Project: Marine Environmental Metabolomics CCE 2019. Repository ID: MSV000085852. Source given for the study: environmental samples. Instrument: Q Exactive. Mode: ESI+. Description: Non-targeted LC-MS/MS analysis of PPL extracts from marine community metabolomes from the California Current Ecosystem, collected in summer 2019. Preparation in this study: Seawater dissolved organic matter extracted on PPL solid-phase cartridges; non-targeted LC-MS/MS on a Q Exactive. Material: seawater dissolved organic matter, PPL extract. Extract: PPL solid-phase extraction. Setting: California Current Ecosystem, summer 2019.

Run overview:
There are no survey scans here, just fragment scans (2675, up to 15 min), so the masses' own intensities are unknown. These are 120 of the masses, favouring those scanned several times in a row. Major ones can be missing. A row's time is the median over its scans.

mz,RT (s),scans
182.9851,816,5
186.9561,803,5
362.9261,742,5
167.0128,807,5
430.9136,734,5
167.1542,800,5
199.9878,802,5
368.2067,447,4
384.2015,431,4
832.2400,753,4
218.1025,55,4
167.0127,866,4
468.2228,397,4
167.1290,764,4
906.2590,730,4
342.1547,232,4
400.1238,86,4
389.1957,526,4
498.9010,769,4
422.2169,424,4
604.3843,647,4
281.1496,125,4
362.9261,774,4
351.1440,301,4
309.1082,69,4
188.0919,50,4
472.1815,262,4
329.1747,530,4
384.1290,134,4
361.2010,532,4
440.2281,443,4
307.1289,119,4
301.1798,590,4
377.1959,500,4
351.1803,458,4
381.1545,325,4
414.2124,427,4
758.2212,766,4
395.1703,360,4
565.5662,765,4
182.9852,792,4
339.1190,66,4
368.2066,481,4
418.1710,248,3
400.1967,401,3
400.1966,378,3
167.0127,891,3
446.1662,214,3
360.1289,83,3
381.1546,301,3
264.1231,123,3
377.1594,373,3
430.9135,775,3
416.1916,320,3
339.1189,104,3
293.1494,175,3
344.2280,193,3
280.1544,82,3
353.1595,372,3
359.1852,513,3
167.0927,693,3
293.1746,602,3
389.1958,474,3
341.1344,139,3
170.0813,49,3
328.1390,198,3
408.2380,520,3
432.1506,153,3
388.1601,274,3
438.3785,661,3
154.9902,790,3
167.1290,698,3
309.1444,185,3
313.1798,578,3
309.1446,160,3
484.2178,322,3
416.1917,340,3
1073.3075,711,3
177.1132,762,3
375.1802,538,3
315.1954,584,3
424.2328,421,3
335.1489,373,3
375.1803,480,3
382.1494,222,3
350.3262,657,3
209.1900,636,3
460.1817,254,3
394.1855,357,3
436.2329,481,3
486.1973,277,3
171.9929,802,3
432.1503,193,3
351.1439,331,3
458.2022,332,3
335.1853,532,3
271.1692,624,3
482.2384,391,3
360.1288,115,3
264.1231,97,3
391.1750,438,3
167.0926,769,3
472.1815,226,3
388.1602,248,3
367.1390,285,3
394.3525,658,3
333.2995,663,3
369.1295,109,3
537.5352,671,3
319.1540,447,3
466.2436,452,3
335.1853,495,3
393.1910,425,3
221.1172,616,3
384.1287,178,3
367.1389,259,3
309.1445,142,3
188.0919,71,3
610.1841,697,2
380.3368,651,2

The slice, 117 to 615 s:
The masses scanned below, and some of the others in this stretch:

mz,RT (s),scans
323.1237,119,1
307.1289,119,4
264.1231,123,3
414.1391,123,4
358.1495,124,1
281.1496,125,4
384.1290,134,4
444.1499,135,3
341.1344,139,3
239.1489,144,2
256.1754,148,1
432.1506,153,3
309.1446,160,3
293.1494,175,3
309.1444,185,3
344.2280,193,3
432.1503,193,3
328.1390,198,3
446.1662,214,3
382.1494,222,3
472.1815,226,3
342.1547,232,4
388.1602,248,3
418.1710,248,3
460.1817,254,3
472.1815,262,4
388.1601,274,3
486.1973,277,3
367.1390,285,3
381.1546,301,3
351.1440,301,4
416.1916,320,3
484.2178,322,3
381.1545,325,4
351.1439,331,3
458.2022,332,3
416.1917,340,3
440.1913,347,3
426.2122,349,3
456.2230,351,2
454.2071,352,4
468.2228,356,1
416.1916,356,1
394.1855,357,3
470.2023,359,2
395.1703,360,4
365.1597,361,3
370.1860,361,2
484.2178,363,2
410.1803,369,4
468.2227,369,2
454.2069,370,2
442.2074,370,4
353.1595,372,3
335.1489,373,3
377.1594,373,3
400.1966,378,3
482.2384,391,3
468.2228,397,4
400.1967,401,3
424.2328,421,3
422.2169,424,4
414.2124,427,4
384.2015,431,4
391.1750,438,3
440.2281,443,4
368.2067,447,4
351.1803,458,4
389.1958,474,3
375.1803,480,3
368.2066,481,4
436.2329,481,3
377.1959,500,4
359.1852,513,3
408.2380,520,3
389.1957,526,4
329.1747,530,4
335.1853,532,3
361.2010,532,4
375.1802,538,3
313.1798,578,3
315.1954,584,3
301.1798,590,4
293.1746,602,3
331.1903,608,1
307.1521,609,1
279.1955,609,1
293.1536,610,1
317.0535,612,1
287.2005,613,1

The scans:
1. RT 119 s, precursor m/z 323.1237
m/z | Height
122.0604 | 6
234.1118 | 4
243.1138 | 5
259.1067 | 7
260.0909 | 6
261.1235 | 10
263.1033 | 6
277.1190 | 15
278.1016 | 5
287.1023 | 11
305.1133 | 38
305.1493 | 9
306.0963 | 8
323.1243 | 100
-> The ion is C15H19N2O6+. Confidence 0.99.

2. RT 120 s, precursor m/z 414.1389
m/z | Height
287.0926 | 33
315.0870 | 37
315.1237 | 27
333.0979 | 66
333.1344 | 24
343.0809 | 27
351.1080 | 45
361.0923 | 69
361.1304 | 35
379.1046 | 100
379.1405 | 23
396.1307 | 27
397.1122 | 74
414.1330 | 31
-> The ion is C18H24NO10+. Confidence 0.96.

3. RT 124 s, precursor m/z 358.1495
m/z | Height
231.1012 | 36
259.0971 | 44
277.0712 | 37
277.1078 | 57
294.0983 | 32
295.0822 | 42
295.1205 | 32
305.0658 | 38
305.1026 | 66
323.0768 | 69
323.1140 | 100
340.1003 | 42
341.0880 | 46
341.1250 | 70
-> The ion is C16H24NO8+. Confidence 0.99.

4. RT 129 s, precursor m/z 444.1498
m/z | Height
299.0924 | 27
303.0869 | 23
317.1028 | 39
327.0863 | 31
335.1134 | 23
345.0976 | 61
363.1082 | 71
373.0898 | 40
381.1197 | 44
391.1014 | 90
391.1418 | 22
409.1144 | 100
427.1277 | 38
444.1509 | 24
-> Ion C19H26NO11+, likely [M+NH4]+ of C19H22O11; structure open. Confidence 0.97.

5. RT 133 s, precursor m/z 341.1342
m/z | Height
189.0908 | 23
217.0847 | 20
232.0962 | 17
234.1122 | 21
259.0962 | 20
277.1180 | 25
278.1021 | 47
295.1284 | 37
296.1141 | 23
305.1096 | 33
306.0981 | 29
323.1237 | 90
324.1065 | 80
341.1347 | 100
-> The ion is C15H21N2O7+. Confidence 0.99.

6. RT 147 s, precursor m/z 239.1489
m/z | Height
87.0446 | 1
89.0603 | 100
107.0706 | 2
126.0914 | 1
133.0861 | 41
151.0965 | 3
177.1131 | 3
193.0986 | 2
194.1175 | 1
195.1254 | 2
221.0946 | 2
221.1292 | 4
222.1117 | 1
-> The ion is C10H23O6+. Confidence 1.00. Class: Organooxygen compounds.

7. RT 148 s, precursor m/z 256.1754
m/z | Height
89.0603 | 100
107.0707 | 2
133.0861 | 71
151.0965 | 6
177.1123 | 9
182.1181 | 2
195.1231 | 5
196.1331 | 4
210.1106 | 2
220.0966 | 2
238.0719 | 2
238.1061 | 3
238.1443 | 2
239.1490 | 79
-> Best structure, with high confidence: pentaethylene glycol, OCCOCCOCCOCCOCCO (C10H22O6, [M+NH4]+). Confidence 0.91. Class: Organooxygen compounds.
Candidates for C10H22O6 [M+NH4]+, with the chance of each: pentaethylene glycol, OCCOCCOCCOCCOCCO: 91%; something else: 9%

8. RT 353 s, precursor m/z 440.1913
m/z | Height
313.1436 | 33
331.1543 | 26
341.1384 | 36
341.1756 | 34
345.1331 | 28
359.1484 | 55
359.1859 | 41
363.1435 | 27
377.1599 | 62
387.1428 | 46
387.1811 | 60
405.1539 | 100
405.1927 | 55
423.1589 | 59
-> Ion C21H30NO9+, likely [M+NH4]+ of C21H26O9; structure open.

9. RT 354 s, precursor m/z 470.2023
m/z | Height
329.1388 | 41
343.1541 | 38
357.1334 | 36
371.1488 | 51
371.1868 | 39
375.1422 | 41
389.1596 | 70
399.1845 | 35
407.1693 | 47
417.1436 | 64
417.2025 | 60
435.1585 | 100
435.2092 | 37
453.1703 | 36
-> Ion C22H32NO10+, likely [M+NH4]+ of C22H28O10; structure open. Confidence 0.93.

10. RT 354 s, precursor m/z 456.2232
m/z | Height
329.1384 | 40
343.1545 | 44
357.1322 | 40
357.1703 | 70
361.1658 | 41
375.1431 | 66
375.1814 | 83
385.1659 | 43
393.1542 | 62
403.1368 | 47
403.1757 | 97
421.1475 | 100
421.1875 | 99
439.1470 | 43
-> Mass differences fit H2O + NH3 to 421.1875. Ion C22H34NO9+, likely [M+NH4]+ of C22H30O9; structure open. Confidence 0.95.

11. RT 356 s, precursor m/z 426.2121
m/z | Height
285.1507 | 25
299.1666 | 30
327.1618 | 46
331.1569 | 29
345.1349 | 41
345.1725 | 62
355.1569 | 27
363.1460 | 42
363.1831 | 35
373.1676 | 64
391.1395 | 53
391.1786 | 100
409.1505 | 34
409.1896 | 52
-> The ion is C21H32NO8+. A better scan would help confirm this.

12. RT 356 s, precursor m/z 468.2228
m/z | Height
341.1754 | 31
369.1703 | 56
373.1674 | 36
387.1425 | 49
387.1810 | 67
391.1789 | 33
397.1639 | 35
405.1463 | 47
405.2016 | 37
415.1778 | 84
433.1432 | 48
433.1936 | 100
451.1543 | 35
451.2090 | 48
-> The ion is C23H34NO9+.

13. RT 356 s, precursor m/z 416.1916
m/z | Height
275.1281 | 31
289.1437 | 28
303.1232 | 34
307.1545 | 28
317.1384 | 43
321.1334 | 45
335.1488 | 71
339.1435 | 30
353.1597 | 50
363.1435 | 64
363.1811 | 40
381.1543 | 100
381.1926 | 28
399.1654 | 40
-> Mass differences fit NH3 to 399.1654. Ion C19H30NO9+, likely [M+NH4]+ of C19H26O9; structure open. Confidence 0.89.

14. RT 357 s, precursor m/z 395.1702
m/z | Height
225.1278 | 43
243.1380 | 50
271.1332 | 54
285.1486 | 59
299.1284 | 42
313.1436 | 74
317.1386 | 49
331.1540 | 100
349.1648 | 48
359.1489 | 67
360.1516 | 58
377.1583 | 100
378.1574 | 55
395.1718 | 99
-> Mass differences fit CH2O2 to 349.1648. Ion C20H27O8+, likely [M+H]+ of C20H26O8; structure open. Confidence 0.93. Class: Prenol lipids.

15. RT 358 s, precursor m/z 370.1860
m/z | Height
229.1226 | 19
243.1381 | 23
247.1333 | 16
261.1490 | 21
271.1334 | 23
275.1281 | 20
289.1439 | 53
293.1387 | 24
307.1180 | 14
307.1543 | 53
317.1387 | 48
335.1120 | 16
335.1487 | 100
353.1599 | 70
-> Mass differences fit NH3 to 353.1599. Ion C18H28NO7+, likely [M+NH4]+ of C18H24O7; structure open. Confidence 0.98.

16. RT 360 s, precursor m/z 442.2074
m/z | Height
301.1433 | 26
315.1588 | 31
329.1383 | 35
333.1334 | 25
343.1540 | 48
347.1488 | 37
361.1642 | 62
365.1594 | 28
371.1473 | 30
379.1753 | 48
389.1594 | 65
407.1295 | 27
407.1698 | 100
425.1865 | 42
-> Ion C21H32NO9+, likely [M+NH4]+ of C21H28O9; structure open. Confidence 0.98.

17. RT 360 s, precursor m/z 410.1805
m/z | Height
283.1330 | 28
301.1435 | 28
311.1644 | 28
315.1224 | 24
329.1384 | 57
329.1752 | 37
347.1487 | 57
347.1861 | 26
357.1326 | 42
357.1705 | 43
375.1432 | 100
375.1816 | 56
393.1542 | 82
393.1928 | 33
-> Mass differences fit NH3 to 393.1542. Ion C20H28NO8+, likely [M+NH4]+ of C20H24O8; structure open.

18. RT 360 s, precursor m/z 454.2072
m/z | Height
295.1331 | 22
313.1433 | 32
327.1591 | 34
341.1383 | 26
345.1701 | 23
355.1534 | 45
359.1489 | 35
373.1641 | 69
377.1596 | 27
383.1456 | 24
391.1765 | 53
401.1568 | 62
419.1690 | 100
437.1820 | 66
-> Mass differences fit NH3 to 437.1820. Ion C22H32NO9+, likely [M+NH4]+ of C22H28O9; structure open. Confidence 0.94. Class: Prenol lipids.

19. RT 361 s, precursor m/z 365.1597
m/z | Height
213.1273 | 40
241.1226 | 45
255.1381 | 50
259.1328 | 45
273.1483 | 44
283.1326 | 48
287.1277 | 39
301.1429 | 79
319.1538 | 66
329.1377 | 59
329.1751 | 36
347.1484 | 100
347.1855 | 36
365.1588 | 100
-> Ion C19H25O7+, likely [M+H]+ of C19H24O7; structure open. Confidence 0.89.

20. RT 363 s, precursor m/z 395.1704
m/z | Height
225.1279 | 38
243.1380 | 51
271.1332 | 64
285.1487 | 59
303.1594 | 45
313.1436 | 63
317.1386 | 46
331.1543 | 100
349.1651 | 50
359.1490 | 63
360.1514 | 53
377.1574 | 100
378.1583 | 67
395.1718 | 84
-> Mass differences fit CH2O2 to 349.1651. Ion C20H27O8+, likely [M+H]+ of C20H26O8; structure open. Confidence 0.87.

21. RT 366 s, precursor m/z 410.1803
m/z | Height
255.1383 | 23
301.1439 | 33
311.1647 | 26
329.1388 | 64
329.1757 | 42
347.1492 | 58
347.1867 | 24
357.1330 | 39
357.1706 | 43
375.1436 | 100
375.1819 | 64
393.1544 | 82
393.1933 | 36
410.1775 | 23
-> Mass differences fit NH3 to 393.1544, H2O + NH3 to 375.1436. Ion C20H28NO8+, likely [M+NH4]+ of C20H24O8; structure open. Confidence 0.95.

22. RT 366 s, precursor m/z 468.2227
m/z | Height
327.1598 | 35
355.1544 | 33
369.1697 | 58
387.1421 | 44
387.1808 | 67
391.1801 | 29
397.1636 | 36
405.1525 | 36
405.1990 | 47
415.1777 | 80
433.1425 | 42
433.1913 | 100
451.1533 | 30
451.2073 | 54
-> Ion C23H34NO9+, likely [M+NH4]+ of C23H30O9; structure open.

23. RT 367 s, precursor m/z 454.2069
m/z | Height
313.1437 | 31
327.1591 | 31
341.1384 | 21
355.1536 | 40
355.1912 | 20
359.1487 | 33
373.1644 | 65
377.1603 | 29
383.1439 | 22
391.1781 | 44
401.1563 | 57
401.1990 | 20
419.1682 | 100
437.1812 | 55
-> Mass differences fit NH3 to 437.1812. Ion C22H32NO9+, likely [M+NH4]+ of C22H28O9; structure open. Confidence 0.93. Class: Prenol lipids.

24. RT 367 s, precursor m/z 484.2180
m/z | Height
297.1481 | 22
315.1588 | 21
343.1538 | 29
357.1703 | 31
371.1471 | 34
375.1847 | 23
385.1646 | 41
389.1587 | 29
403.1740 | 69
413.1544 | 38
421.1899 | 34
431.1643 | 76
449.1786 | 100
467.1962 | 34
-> The ion is C23H34NO10+. A better scan would help confirm this.

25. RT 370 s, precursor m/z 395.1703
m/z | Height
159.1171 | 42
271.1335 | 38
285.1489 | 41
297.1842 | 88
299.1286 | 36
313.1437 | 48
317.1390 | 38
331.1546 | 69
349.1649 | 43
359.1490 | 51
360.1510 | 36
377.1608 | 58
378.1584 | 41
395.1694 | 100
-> Mass differences fit H2O to 377.1608, CH2O2 to 349.1649, CH2O2 + H2O to 331.1546. Ion C20H27O8+, likely [M+H]+ of C20H26O8; structure open. Confidence 0.83.

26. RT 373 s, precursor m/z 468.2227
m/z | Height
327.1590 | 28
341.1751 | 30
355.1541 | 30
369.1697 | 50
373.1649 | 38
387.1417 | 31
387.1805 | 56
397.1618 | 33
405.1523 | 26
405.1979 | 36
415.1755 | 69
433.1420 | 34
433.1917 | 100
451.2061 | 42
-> Ion C23H34NO9+, likely [M+NH4]+ of C23H30O9; structure open. Confidence 0.94.

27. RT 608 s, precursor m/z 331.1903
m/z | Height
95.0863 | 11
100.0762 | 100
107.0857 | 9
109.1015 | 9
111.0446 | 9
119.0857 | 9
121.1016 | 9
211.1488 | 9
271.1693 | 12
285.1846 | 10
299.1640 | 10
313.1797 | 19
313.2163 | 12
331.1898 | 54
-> Mass differences fit H2O to 313.1797, C2H4O2 to 271.1693. The ion is C20H27O4+.

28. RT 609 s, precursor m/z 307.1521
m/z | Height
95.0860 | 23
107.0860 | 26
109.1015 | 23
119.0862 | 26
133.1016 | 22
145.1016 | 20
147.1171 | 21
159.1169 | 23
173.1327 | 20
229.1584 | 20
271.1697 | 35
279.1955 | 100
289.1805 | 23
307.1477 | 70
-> Low-mass fragments fit 159.1169 C12H15+, 119.0862 C9H11+, 109.1015 C8H13+, 107.0860 C8H11+, 95.0860 C7H11+.

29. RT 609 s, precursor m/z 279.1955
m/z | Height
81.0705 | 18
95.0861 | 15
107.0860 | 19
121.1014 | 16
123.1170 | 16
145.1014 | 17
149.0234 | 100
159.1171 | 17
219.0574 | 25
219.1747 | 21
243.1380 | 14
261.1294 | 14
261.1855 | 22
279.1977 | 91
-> Mass differences fit H2O to 261.1855, C2H4O2 to 219.1747. The ion is C17H27O3+. Confidence 1.00.

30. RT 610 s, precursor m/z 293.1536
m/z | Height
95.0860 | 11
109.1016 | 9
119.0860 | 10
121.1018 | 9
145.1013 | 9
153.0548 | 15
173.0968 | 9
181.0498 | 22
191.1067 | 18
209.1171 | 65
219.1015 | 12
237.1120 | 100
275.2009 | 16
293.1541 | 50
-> The ion is C20H21O2+. Another ion of the same compound would help confirm this. Much of the strong signal is not assigned to this ion.

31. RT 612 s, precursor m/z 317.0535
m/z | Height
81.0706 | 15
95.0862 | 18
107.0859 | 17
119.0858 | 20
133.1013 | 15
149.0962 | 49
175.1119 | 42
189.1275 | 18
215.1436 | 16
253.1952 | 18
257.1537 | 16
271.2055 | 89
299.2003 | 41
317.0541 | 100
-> Low-mass fragments fit 107.0859 C8H11+, 95.0862 C7H11+, 81.0706 C6H9+.

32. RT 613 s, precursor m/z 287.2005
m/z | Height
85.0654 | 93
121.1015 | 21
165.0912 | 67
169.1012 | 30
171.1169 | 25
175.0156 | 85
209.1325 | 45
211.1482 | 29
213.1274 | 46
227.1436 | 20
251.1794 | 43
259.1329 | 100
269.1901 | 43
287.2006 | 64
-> Mass differences fit H2O to 269.1901, 2 H2O to 251.1794. The ion is C19H27O2+. Confidence 0.99.

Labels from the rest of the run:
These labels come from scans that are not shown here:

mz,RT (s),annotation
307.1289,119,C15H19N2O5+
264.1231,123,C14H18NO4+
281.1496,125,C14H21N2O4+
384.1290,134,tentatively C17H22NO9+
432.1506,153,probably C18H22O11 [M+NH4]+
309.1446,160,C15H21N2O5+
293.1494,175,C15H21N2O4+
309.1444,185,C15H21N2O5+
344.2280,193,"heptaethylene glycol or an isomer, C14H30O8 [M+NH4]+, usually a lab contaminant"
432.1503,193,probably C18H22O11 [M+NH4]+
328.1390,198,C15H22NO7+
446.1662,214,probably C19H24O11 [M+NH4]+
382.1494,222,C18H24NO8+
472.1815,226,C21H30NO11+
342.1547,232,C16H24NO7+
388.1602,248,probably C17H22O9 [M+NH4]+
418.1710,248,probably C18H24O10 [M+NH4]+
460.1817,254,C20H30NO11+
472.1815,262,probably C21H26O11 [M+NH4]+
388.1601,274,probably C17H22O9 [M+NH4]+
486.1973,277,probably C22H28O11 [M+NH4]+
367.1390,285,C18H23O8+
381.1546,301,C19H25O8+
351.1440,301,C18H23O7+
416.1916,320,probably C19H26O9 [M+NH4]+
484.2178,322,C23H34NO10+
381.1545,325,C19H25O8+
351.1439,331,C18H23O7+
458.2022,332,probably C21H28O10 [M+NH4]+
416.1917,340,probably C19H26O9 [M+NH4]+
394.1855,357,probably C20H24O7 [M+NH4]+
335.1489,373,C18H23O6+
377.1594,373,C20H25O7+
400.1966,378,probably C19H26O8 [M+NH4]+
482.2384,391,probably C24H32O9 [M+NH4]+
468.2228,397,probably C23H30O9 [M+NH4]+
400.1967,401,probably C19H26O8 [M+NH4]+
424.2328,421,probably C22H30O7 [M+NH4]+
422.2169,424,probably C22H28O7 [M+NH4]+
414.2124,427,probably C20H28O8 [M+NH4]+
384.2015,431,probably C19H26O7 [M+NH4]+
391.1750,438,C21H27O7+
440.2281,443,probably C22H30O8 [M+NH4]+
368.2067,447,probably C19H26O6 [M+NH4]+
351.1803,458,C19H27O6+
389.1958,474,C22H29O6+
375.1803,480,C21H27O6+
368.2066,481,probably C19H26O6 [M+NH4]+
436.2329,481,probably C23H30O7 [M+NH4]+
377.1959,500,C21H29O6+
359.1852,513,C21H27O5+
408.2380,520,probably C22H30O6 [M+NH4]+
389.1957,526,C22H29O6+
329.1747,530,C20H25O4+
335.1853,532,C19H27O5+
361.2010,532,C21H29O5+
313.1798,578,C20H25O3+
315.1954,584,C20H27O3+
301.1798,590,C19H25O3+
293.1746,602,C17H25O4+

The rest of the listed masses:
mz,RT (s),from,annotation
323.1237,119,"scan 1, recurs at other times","C15H19N2O6+ (perhaps background, or a peak's tail)"
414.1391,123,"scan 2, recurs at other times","C18H24NO10+ (perhaps background, or a peak's tail)"
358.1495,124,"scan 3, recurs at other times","C16H24NO8+ (perhaps background, or a peak's tail)"
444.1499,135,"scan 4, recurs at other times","probably C19H22O11 [M+NH4]+ (perhaps background, or a peak's tail)"
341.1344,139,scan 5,C15H21N2O7+
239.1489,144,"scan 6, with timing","probably [M+H]+ of the molecule that gives 256.1754 (pentaethylene glycol), usually a lab contaminant"
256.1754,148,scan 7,"pentaethylene glycol, C10H22O6 [M+NH4]+, usually a lab contaminant"
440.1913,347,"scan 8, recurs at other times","probably C21H26O9 [M+NH4]+ (perhaps background, or a peak's tail)"
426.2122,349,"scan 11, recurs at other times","probably C21H32NO8+ (perhaps background, or a peak's tail)"
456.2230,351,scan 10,probably C22H30O9 [M+NH4]+
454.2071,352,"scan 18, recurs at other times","probably C22H28O9 [M+NH4]+ (perhaps background, or a peak's tail)"
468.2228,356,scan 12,probably C23H34NO9+
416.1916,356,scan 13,probably C19H26O9 [M+NH4]+
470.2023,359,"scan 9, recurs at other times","probably C22H28O10 [M+NH4]+ (perhaps background, or a peak's tail)"
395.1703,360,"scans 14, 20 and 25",probably C20H26O8 [M+H]+
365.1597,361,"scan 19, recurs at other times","probably C19H24O7 [M+H]+ (perhaps background, or a peak's tail)"
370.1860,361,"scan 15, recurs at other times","probably C18H24O7 [M+NH4]+ (perhaps background, or a peak's tail)"
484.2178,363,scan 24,probably C23H34NO10+
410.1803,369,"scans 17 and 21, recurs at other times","probably C20H24O8 [M+NH4]+ (perhaps background, or a peak's tail)"
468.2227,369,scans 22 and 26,probably C23H30O9 [M+NH4]+
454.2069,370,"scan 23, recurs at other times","probably C22H28O9 [M+NH4]+ (perhaps background, or a peak's tail)"
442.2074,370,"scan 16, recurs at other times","probably C21H28O9 [M+NH4]+ (perhaps background, or a peak's tail)"
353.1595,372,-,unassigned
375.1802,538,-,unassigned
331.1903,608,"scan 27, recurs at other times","probably C20H27O4+ (perhaps background, or a peak's tail)"
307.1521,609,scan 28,unassigned
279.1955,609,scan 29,C17H27O3+
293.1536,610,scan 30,probably C20H21O2+ (the spectrum may be mixed)
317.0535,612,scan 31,unassigned
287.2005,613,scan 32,C19H27O2+

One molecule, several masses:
- At 148 s, 2 masses probably come from one molecule, pentaethylene glycol (C10H22O6), usually a lab contaminant: 256.1754 [M+NH4]+ and 239.1489 [M+H]+.